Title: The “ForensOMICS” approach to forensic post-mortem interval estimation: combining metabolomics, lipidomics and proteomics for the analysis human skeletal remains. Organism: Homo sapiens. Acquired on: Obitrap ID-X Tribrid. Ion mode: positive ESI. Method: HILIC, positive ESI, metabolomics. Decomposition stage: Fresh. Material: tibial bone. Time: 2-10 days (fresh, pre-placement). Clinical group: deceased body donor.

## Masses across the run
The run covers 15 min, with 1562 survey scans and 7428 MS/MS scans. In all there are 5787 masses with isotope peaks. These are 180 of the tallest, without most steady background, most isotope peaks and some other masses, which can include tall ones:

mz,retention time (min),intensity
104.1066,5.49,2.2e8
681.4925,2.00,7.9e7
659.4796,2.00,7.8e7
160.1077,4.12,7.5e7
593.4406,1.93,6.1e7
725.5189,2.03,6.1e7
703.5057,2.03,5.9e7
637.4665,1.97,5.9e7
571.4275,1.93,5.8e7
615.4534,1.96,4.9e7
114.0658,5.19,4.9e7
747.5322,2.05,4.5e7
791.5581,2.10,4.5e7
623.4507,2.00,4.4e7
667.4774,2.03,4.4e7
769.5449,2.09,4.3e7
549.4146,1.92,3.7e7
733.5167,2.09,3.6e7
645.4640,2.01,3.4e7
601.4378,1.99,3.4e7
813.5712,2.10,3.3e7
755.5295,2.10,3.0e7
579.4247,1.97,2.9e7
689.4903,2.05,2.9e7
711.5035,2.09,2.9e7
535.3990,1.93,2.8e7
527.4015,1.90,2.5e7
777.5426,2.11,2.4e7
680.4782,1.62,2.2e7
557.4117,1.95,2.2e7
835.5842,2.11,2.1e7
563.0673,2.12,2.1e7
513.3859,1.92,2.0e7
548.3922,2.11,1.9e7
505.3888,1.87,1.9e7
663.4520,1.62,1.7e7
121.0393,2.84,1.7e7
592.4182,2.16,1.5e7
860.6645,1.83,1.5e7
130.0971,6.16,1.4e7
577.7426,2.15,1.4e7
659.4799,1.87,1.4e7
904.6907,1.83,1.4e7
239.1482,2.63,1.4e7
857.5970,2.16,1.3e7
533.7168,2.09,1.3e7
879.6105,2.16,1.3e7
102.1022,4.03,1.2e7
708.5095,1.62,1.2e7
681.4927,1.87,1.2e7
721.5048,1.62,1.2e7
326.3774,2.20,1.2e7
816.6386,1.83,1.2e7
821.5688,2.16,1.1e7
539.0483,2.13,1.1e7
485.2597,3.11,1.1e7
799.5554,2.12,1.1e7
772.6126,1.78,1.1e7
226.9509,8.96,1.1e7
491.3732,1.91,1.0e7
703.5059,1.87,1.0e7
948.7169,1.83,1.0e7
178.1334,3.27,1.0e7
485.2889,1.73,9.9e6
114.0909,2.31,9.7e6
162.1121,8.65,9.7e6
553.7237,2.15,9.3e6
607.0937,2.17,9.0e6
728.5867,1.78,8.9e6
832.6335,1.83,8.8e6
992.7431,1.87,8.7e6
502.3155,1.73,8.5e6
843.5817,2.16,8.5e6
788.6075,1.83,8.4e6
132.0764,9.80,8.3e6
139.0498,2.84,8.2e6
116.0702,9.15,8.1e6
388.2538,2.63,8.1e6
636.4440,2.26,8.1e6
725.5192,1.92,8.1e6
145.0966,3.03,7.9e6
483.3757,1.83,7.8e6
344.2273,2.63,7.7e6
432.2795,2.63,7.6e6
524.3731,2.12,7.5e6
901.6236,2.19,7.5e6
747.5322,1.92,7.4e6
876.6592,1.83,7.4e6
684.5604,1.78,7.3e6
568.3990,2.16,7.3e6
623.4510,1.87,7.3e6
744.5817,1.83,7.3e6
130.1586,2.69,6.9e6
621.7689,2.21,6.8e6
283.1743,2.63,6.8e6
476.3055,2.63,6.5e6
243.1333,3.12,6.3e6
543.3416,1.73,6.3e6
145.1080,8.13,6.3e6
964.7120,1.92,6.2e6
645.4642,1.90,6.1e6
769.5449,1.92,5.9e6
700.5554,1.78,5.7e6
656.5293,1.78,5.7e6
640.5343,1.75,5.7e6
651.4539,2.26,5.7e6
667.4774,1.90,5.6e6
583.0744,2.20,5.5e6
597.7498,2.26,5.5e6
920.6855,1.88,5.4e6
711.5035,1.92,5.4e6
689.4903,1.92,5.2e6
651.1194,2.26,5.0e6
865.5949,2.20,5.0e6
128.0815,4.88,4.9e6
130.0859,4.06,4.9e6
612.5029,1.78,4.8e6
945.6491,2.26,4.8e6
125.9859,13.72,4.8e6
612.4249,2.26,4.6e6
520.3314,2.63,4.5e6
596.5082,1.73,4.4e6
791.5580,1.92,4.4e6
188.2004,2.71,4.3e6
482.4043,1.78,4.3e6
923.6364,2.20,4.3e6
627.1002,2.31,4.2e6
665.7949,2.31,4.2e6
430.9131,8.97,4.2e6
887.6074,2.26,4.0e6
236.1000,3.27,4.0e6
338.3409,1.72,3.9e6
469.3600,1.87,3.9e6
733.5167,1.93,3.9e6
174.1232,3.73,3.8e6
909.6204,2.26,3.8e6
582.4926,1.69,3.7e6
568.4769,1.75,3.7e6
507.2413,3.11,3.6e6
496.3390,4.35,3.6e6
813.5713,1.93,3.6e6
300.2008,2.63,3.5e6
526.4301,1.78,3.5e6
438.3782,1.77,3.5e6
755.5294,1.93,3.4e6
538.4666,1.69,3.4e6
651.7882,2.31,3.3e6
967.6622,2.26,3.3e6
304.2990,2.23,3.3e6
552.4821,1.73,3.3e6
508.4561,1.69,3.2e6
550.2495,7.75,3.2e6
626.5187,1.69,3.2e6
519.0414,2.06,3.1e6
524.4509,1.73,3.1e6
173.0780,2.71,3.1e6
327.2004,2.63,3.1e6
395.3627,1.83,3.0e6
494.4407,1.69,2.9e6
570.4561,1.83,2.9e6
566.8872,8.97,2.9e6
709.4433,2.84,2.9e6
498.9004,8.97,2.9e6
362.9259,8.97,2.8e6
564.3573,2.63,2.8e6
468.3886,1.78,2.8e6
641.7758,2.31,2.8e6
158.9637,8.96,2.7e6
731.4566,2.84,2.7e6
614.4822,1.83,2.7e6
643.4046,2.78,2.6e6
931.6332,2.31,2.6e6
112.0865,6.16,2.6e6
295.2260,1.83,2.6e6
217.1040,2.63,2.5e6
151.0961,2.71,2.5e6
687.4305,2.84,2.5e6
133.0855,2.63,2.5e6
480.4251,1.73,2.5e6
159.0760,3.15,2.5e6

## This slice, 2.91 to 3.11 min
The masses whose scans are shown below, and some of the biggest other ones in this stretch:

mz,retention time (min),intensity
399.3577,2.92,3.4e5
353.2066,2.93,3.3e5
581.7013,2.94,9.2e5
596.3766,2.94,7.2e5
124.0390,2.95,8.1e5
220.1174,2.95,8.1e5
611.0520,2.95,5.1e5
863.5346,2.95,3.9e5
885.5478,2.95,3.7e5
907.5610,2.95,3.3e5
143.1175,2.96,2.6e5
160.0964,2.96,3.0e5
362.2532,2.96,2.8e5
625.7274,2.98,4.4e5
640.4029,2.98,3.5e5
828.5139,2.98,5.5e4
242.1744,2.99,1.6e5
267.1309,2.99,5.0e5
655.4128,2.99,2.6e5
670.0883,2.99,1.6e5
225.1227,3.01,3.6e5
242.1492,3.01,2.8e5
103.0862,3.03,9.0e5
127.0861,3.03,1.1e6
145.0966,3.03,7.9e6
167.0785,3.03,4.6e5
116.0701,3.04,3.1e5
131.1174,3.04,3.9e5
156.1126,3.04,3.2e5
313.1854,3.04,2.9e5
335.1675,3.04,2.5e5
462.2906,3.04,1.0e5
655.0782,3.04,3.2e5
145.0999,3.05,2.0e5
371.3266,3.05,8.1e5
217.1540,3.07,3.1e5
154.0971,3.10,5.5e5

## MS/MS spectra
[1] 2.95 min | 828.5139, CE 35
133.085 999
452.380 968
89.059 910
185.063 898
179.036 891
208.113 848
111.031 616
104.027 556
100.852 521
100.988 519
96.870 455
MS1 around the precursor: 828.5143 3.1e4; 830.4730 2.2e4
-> Best ion formula, uncertain: C36H78NO19+. This scan alone may not settle the call.

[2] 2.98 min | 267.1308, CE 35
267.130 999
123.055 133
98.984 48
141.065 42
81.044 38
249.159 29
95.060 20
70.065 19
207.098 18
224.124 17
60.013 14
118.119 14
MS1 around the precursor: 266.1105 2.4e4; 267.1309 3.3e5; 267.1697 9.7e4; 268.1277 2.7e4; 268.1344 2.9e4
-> Precursor loses HNCO to 224.124. Best ion formula, uncertain: C11H20N2NaO4+. This scan alone may not settle the call. Confidence 0.87.

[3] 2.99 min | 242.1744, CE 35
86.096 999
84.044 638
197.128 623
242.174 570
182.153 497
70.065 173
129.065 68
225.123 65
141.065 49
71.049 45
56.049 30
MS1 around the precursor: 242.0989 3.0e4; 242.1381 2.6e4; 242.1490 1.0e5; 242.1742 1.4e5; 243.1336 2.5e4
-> Precursor loses C2H4O2 to 182.153. Best ion formula, uncertain: C13H24NO3+. This scan alone may not settle the call. Confidence 0.79. The spectrum may be mixed.

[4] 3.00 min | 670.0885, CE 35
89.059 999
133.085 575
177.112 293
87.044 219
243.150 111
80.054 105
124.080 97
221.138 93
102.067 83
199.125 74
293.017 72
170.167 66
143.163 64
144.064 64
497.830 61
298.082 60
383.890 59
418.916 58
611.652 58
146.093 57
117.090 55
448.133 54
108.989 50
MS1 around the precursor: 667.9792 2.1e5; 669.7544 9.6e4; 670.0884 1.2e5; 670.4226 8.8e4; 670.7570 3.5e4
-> Formula: undetermined. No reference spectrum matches. The spectrum may be mixed.

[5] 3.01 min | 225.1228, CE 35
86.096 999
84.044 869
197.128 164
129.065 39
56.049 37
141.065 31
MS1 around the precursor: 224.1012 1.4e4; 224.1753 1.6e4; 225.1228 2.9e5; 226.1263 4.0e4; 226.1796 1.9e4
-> The ion is C11H17N2O3+. Confidence 1.00. Likely class: Carboxylic acids and derivatives.
Candidates, with the chance of each:
Pyroglutamylleucine, CC(C)CC(NC(=O)C1CCC(=O)N1)C(=O)O as [M+H-H2O]+, p=14%
CC(C)CC1NC(=O)C(CCC(=O)O)NC1=O as [M+H-H2O]+, p=13%
CC(C)CC1NC(=O)C2CC(=O)CN2C1=O as [M+H]+ (in silico), p=3%
none of these, p=70%

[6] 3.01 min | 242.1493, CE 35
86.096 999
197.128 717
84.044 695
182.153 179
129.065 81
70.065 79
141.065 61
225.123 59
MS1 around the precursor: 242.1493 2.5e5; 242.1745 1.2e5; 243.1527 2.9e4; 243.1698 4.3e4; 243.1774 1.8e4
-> Precursor loses CH3NO to 197.128. [M+H]+ of C11H19N3O3; a weak lead is CC(C)CC1NC(=O)C(CCC(N)=O)NC1=O or something close to it. Confidence 0.63. Likely class: Carboxylic acids and derivatives.

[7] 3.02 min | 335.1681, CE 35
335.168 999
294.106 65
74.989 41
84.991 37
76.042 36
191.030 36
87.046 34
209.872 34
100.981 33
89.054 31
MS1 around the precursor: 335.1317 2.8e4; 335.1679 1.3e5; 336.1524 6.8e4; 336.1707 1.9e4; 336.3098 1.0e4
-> The ion is C14H24N4NaO4+. Another ion of the same compound would help confirm this.

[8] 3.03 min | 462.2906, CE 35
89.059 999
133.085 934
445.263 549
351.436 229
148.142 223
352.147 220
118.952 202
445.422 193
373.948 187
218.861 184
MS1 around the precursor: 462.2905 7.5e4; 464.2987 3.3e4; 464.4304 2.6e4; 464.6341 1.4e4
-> Precursor loses NH3 to 445.263. Likely formula C19H40O11 ([M+NH4]+, ion C19H44NO11+). Confidence 0.92. Likely class: Glycerolipids. This scan alone may not settle the call.
Candidates for C19H40O11 [M+NH4]+, with the chance of each:
OCCOCCOCCOCCOCC(O)COCCOCCOCCOCCO (in silico), p=12%
none of these, p=88%

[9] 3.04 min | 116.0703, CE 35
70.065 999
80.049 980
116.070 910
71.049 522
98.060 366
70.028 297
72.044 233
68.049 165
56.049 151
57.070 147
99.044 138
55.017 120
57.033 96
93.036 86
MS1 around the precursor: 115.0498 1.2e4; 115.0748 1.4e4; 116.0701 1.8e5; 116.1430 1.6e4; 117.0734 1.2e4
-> The ion is C5H10NO2+. Confidence 1.00.

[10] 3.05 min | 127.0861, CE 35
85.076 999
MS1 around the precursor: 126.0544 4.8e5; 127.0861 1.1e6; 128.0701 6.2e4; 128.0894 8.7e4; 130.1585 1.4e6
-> Precursor loses C2H2O to 85.076. Likely formula C6H10N2O ([M+H]+, ion C6H11N2O+). This scan alone may not settle the call. Confidence 0.80.

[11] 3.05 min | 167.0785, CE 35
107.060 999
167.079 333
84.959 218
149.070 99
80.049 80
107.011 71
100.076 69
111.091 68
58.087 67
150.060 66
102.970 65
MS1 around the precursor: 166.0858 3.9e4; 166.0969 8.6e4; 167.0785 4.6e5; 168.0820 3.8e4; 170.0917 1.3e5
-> Likely formula C6H12N2O2 ([M+Na]+, ion C6H12N2NaO2+). Confidence 0.91. Likely class: Carboxylic acids and derivatives. Another ion of the same compound would help confirm this.

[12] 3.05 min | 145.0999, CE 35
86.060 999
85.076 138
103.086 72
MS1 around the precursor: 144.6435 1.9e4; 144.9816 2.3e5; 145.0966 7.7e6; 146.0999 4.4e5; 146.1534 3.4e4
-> Formula: undetermined. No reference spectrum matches. The spectrum may be mixed.

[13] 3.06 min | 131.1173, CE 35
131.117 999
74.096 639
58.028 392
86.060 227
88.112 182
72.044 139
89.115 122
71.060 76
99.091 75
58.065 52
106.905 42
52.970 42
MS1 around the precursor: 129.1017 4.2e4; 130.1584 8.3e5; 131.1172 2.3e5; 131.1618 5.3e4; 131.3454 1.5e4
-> Likely formula C6H14N2O ([M+H]+, ion C6H15N2O+). Confidence 0.90.
Candidates for C6H14N2O [M+H]+, with the chance of each:
methyl N,N-diethylcarbamimidate, CCN(CC)C(=N)OC, p=18%
none of these, p=82%

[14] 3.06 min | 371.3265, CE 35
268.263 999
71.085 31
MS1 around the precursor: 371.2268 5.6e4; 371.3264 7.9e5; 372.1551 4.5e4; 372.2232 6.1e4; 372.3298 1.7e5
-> The ion is C21H43N2O3+. Confidence 1.00.

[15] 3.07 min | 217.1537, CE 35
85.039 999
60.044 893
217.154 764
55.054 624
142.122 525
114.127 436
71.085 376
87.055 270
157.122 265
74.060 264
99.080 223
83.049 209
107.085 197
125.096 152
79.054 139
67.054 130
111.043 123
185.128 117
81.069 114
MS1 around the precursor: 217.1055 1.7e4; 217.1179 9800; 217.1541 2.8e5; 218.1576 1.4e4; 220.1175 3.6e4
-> Precursor loses CH4O to 185.128, C2H5NO2 to 142.122. Likely formula C10H20N2O3 ([M+H]+, ion C10H21N2O3+). Confidence 0.87.

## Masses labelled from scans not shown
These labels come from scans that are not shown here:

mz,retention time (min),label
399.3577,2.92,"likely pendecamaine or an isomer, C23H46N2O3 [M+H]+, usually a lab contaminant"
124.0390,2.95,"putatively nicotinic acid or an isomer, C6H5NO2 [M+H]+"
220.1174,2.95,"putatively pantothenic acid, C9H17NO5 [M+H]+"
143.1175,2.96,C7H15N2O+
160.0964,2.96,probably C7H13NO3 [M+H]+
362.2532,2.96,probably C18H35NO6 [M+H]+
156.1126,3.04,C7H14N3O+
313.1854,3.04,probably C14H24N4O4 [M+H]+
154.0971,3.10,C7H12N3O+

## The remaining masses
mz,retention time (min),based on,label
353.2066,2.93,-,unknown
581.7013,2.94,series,"probably a PEG-type polymer or detergent, in a series 44.026 Da apart in neutral mass"
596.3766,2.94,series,"probably a PEG-type polymer or detergent, in a series 44.026 Da apart in neutral mass"
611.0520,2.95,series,"probably a PEG-type polymer or detergent, in a series 44.026 Da apart in neutral mass"
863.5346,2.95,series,"probably a PEG-type polymer or detergent, in a series 44.026 Da apart in neutral mass"
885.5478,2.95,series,"probably a PEG-type polymer or detergent, in a series 44.026 Da apart in neutral mass"
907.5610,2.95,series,"probably a PEG-type polymer or detergent, in a series 44.026 Da apart in neutral mass"
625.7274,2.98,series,"probably a PEG-type polymer or detergent, in a series 44.026 Da apart in neutral mass"
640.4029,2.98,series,"probably a PEG-type polymer or detergent, in a series 44.026 Da apart in neutral mass"
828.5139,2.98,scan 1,tentatively C36H78NO19+
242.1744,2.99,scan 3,tentatively C13H24NO3+ (the spectrum may be mixed)
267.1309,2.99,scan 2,tentatively C11H20N2NaO4+
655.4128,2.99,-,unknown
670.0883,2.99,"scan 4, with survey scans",probably an isotope peak of 669.7537
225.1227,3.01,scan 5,C11H17N2O3+
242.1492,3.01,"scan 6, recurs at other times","tentatively CC(C)CC1NC(=O)C(CCC(N)=O)NC1=O or an isomer, C11H19N3O3 [M+H]+ (perhaps background, or a peak's tail)"
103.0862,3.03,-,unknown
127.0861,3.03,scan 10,probably C6H10N2O [M+H]+
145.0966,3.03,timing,probably [M+H]+ of the molecule that gives 167.0785 (C6H12N2O2)
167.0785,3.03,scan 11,probably C6H12N2O2 [M+Na]+
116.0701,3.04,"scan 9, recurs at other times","C5H10NO2+ (perhaps background, or a peak's tail)"
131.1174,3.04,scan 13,probably C6H14N2O [M+H]+
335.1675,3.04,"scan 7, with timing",probably [M+Na]+ of the molecule that gives 313.1854 (C14H24N4O4)
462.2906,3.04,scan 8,probably C19H40O11 [M+NH4]+
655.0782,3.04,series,"probably a PEG-type polymer or detergent, in a series 44.026 Da apart in neutral mass"
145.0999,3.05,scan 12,unknown
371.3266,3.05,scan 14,C21H43N2O3+
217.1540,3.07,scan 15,probably C10H20N2O3 [M+H]+

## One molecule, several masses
- At 3.03 min, 2 masses probably come from one molecule, C6H12N2O2: 167.0785 [M+Na]+ and 145.0966 [M+H]+.
- At 3.04 min, 2 masses probably come from one molecule, C14H24N4O4: 313.1854 [M+H]+ and 335.1675 [M+Na]+.